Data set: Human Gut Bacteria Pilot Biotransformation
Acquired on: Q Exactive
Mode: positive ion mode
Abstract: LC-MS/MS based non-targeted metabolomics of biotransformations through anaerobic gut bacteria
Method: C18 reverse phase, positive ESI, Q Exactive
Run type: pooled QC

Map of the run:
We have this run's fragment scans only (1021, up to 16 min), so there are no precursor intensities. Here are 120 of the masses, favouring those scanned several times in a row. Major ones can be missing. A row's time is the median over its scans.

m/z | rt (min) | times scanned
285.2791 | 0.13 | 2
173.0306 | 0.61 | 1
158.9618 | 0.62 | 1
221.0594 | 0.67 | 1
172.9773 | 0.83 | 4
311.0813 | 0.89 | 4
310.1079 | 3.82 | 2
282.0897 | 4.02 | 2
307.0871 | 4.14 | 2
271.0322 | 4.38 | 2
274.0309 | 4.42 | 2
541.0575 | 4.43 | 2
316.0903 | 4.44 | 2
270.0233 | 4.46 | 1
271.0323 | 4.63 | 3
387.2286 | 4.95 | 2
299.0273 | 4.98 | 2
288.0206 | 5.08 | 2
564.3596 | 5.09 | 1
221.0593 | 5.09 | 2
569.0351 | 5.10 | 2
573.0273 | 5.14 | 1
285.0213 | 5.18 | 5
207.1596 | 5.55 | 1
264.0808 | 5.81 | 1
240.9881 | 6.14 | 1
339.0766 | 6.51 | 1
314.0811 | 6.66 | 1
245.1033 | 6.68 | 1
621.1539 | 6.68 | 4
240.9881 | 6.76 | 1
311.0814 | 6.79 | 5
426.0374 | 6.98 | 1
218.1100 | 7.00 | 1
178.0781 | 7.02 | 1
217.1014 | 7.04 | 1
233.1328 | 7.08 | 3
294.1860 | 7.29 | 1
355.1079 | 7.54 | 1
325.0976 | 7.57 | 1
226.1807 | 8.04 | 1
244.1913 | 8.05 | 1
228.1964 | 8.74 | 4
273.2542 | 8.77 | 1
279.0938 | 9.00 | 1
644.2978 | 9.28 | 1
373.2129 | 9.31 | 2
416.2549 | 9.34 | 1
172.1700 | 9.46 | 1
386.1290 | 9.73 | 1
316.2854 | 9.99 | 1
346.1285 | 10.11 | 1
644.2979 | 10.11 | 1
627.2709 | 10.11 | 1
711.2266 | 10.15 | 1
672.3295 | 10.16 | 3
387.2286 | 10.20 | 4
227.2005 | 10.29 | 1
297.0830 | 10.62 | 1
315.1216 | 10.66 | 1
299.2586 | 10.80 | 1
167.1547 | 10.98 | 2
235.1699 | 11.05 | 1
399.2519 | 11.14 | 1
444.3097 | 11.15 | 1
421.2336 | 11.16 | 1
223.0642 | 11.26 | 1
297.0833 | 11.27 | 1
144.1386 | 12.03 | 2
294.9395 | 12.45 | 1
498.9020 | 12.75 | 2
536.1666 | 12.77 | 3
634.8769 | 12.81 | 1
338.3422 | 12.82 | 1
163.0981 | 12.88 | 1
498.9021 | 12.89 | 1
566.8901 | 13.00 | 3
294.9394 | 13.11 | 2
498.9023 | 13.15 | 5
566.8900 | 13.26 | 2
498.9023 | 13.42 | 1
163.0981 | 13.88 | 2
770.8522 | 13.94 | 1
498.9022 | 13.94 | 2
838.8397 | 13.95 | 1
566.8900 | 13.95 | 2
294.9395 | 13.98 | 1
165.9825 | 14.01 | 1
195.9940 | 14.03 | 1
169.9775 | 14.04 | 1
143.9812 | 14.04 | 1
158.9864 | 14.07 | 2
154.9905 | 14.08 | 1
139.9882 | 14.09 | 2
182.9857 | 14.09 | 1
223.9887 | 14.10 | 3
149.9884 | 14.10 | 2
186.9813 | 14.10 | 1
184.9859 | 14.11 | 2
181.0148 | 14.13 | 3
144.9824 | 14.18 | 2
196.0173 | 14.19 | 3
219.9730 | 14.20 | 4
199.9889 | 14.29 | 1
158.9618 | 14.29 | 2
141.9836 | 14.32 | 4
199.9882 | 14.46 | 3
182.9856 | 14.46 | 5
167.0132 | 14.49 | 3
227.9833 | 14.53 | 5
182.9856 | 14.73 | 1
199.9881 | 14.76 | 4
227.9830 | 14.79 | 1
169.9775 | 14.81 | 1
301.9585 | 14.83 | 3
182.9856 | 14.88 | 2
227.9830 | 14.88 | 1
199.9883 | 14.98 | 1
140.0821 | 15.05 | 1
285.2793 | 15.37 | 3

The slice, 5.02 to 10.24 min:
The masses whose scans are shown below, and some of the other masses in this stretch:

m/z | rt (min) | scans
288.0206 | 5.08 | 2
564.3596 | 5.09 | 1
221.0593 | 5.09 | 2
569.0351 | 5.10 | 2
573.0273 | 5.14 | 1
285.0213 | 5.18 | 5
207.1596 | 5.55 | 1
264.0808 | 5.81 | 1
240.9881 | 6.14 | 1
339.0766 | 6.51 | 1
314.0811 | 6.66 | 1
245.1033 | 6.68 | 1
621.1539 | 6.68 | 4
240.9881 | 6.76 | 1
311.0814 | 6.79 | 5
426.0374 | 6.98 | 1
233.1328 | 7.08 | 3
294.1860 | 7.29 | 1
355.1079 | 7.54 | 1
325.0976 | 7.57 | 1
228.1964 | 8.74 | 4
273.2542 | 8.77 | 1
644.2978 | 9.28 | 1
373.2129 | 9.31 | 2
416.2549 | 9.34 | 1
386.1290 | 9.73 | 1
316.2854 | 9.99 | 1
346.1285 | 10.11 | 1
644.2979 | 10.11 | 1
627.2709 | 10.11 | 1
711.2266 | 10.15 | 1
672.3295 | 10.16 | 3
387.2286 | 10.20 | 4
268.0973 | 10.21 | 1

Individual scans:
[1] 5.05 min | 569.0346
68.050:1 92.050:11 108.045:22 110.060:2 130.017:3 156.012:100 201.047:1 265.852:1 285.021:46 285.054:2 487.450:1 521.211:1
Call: Ion formula C20H19Cl2N8O4S2+; adduct and structure open.
Peak assignments: 108.045: C6H6NO+ | 92.050: C6H6N+

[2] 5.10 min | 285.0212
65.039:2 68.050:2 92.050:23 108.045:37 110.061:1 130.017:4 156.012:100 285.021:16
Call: C10H9ClN4O2S, seen as [M+H]+. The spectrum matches Sulfachloropyridazine, Nc1ccc(S(=O)(=O)Nc2ccc(Cl)nn2)cc1 (MSI level 2).
Peak assignments: 285.021: precursor | 156.012: C6H6NO2S+ (piece *S(=O)(=O)c1ccc(N)cc1) | 130.017: C4H5ClN3+ (piece *Nc1ccc(Cl)nn1) | 110.061: C6H8NO+ | 108.045: C6H6NO+ | 92.050: C6H6N+ (piece *c1ccc(N)cc1) | 68.050: C4H6N+ | 65.039: C5H5+

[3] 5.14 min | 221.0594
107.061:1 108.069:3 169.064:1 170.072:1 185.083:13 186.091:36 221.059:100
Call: Likely formula C10H9ClN4 ([M+H]+, ion C10H10ClN4+).
Peak assignments: 221.059: precursor | 186.091: C10H10N4+• | 185.083: C10H9N4+
Ranked candidates for C10H9ClN4 [M+H]+: 0.18 4-N-(6-chloropyridazin-3-yl)benzene-1,4-diamine, Nc1ccc(Nc2ccc(Cl)nn2)cc1 | 0.04 4-N-(5-chloropyrimidin-2-yl)benzene-1,4-diamine, Nc1ccc(Nc2ncc(Cl)cn2)cc1 | 0.03 Nc1ccc(Nc2nccc(Cl)n2)cc1 (in silico) | 0.75 something else

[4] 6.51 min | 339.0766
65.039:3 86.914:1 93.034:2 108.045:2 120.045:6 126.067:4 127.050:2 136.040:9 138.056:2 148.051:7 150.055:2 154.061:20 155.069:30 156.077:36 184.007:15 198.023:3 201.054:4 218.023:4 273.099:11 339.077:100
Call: Likely formula C13H14N4O5S ([M+H]+, ion C13H15N4O5S+). Likely class: Benzene and substituted derivatives.
Peak assignments: 339.077: precursor | 273.099: C13H13N4O3+ | 198.023: C8H8NO3S+ | 184.007: C7H6NO3S+ | 156.077: C6H10N3O2+ | 155.069: C6H9N3O2+• | 154.061: C6H8N3O2+ | 148.051: C7H6N3O+ | 138.056: C7H8NO2+ | 136.040: C7H6NO2+ | 127.050: C5H7N2O2+ | 126.067: C5H8N3O+ | 120.045: C7H6NO+ | 108.045: C6H6NO+ | 93.034: C6H5O+ | 65.039: C5H5+
Ranked candidates for C13H14N4O5S [M+H]+: 0.49 COc1cc(NS(=O)(=O)c2ccc(NC=O)cc2)nc(OC)n1 | 0.06 COc1cc(OC)nc(NS(=O)(=O)c2ccc(NC=O)cc2)n1 (in silico) | 0.45 something else

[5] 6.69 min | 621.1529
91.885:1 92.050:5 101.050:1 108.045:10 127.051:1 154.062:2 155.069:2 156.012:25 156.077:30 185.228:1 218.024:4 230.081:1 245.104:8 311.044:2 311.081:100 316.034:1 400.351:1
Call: Ion formula C24H29N8O8S2+; adduct and structure open.
Peak assignments: 156.077: C6H10N3O2+ | 156.012: C6H6NO2S+ | 108.045: C6H6NO+ | 92.050: C6H6N+

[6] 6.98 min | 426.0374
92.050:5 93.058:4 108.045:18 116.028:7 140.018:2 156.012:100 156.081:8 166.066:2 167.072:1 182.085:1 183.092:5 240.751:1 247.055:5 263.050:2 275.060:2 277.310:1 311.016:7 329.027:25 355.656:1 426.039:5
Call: Likely formula C15H15N5O4S3 ([M+H]+, ion C15H16N5O4S3+).
Peak assignments: 426.039: precursor | 311.016: C12H11N2O4S2+ | 247.055: C12H11N2O2S+ | 156.081: C11H10N+ | 156.012: C6H6NO2S+ | 116.028: C3H6N3S+ | 108.045: C6H6NO+ | 92.050: C6H6N+
Ranked candidates for C15H15N5O4S3 [M+H]+: 0.22 Cc1nnc(NS(=O)(=O)c2ccc(NS(=O)(=O)c3ccc(N)cc3)cc2)s1 (in silico) | 0.78 something else

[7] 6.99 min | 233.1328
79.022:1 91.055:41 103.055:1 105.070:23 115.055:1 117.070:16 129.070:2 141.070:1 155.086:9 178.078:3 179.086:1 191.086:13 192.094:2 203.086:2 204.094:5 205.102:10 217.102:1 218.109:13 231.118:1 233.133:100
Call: Ion formula C18H17+; adduct and structure open.
Peak assignments: 233.133: precursor | 218.109: C17H14+• | 205.102: C16H13+ | 204.094: C16H12+• | 203.086: C16H11+ | 191.086: C15H11+ | 155.086: C12H11+ | 129.070: C10H9+ | 117.070: C9H9+ | 105.070: C8H9+ | 91.055: C7H7+

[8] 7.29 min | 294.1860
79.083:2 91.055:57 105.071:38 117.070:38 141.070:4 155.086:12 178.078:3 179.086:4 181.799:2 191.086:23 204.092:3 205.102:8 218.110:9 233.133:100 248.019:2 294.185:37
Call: Ion formula C20H24NO+; adduct and structure open.
Peak assignments: 294.185: precursor | 233.133: C18H17+ | 205.102: C16H13+ | 191.086: C15H11+ | 179.086: C14H11+ | 155.086: C12H11+ | 117.070: C9H9+ | 105.071: C8H9+ | 91.055: C7H7+

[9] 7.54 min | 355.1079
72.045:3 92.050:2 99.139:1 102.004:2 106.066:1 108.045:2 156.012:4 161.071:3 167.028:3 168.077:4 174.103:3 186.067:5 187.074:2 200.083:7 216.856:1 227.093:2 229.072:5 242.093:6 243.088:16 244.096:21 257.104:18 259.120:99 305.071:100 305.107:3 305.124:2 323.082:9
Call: Likely formula C14H18N4O5S ([M+H]+, ion C14H19N4O5S+).
Peak assignments: 323.082: C13H15N4O4S+ | 305.071: C13H13N4O3S+ | 259.120: C13H15N4O2+ | 257.104: C13H13N4O2+ | 244.096: C12H12N4O2+• | 243.088: C12H11N4O2+ | 242.093: C13H12N3O2+ | 229.072: C11H9N4O2+ | 200.083: C11H10N3O+ | 186.067: C10H8N3O+ | 168.077: C7H10N3O2+

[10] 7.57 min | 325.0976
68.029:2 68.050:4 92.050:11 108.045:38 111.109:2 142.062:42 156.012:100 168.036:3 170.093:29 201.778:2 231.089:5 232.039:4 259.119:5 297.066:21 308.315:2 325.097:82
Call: Likely formula C13H16N4O4S ([M+H]+, ion C13H17N4O4S+).
Peak assignments: 325.097: precursor | 297.066: C11H13N4O4S+ | 232.039: C7H10N3O4S+ | 231.089: C11H11N4O2+ | 170.093: C7H12N3O2+ | 156.012: C6H6NO2S+ | 142.062: C5H8N3O2+ | 108.045: C6H6NO+ | 92.050: C6H6N+ | 68.050: C4H6N+
Ranked candidates for C13H16N4O4S [M+H]+: 0.09 CCOc1nc(NS(=O)(=O)c2ccc(N)cc2)cc(OC)n1 (in silico) | 0.05 CCOc1cc(NS(=O)(=O)c2ccc(N)cc2)nc(OC)n1 (in silico) | 0.03 CCOc1cc(OC)nc(NS(=O)(=O)c2ccc(N)cc2)n1 (in silico) | 0.83 something else

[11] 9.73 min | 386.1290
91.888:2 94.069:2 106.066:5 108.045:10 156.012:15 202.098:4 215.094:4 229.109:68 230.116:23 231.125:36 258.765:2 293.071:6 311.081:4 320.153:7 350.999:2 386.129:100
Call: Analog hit: Sulfapyrazole | Cc1cc(NS(=O)(=O)c2ccc(N)cc2)n(-c2ccccc2)n1 | [M+H]+ | delta +57.0215 | +C2H3NO. 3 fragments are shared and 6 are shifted. Likely C18H19N5O3S, observed as [M+H]+. The formula is firmer than the structure.
Peak assignments: 386.129: precursor | 293.071: C12H13N4O3S+ | 231.125: C12H15N4O+ | 230.116: C12H14N4O+• | 229.109: C12H13N4O+ | 215.094: C11H11N4O+ | 202.098: C11H12N3O+ | 156.012: C6H6NO2S+ | 108.045: C6H6NO+ | 106.066: C7H8N+

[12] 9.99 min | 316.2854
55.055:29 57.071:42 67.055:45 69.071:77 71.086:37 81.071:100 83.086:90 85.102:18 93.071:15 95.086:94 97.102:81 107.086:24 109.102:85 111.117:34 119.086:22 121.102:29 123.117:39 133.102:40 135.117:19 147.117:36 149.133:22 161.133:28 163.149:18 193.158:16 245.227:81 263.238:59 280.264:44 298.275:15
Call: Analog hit: Neodihydroprotolichesterinic acid | CC1C(=O)OC(CCCCCCCCCC(C)(C)C)C1C(=O)O | [M+NH4]+ | delta -27.9949 | -CO. 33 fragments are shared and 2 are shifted. Ion C18H38NO3+, neutral C18H34O3. Treat the relationship as a lead only.
Peak assignments: 263.238: C18H31O+ | 245.227: C18H29+ | 163.149: C12H19+ | 161.133: C12H17+ | 149.133: C11H17+ | 147.117: C11H15+ | 135.117: C10H15+ | 133.102: C10H13+ | 123.117: C9H15+ | 121.102: C9H13+ | 119.086: C9H11+ | 111.117: C8H15+ | 109.102: C8H13+ | 107.086: C8H11+ | 97.102: C7H13+ | 95.086: C7H11+ | 93.071: C7H9+ | 85.102: C6H13+ | 83.086: C6H11+ | 81.071: C6H9+ | 71.086: C5H11+ | 69.071: C5H9+ | 67.055: C5H7+ | 57.071: C4H9+ | 55.055: C4H7+

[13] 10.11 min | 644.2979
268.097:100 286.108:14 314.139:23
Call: Ion formula C36H42N3O8+; adduct and structure open. Another ion of the same compound would help confirm this.
Peak assignments: 314.139: C18H20NO4+ | 286.108: C16H16NO4+ | 268.097: C16H14NO3+

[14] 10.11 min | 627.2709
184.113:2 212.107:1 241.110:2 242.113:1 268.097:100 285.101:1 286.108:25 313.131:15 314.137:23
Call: Ion formula C36H39N2O8+; adduct and structure open. Likely class: Coumarins and derivatives.
Peak assignments: 314.137: C15H22O7+• | 313.131: C18H19NO4+• | 286.108: C16H16NO4+ | 268.097: C16H14NO3+

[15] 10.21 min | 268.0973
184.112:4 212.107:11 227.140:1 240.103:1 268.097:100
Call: Ion formula C16H14NO3+; adduct and structure open. Likely class: Coumarins and derivatives.
Peak assignments: 268.097: precursor | 240.103: C15H14NO2+ | 212.107: C14H14NO+ | 184.112: C13H14N+

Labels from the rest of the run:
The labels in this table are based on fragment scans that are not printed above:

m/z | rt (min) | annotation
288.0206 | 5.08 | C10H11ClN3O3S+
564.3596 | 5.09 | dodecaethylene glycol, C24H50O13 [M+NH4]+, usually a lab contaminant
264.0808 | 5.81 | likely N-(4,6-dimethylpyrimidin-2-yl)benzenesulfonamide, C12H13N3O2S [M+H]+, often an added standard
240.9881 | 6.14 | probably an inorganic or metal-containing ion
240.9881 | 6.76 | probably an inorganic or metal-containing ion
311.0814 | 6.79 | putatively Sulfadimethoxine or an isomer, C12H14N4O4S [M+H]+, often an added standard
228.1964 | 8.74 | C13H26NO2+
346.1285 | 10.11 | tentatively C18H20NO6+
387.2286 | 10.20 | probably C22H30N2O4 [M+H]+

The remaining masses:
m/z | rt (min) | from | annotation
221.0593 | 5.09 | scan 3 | probably C10H9ClN4 [M+H]+
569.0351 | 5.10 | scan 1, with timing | probably [2M+H]+ of the molecule that gives 285.0213 (putatively Sulfachloropyridazine), often an added standard
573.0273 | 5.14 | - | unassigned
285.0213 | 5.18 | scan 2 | putatively Sulfachloropyridazine, C10H9ClN4O2S [M+H]+, often an added standard
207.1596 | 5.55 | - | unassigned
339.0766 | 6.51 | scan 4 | probably C13H14N4O5S [M+H]+
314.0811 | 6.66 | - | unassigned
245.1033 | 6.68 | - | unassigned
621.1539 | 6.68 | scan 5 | C24H29N8O8S2+
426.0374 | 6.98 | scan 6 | probably C15H15N5O4S3 [M+H]+
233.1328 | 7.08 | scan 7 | C18H17+
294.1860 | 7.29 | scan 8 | C20H24NO+
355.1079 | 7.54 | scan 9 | probably C14H18N4O5S [M+H]+
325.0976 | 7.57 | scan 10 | probably C13H16N4O4S [M+H]+
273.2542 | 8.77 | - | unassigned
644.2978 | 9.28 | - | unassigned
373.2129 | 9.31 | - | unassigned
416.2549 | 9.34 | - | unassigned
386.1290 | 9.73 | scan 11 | probably C18H19N5O3S [M+H]+
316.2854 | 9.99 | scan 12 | probably C18H34O3 [M+NH4]+
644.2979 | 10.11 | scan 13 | probably C36H42N3O8+
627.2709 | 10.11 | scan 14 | C36H39N2O8+
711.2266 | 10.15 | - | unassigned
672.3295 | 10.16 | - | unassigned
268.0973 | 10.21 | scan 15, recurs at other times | C16H14NO3+ (perhaps background, or a peak's tail)

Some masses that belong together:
- At 5.18 min, 2 masses probably come from one molecule, putatively Sulfachloropyridazine (C10H9ClN4O2S), often an added standard: 285.0213 [M+H]+ and 569.0351 [2M+H]+.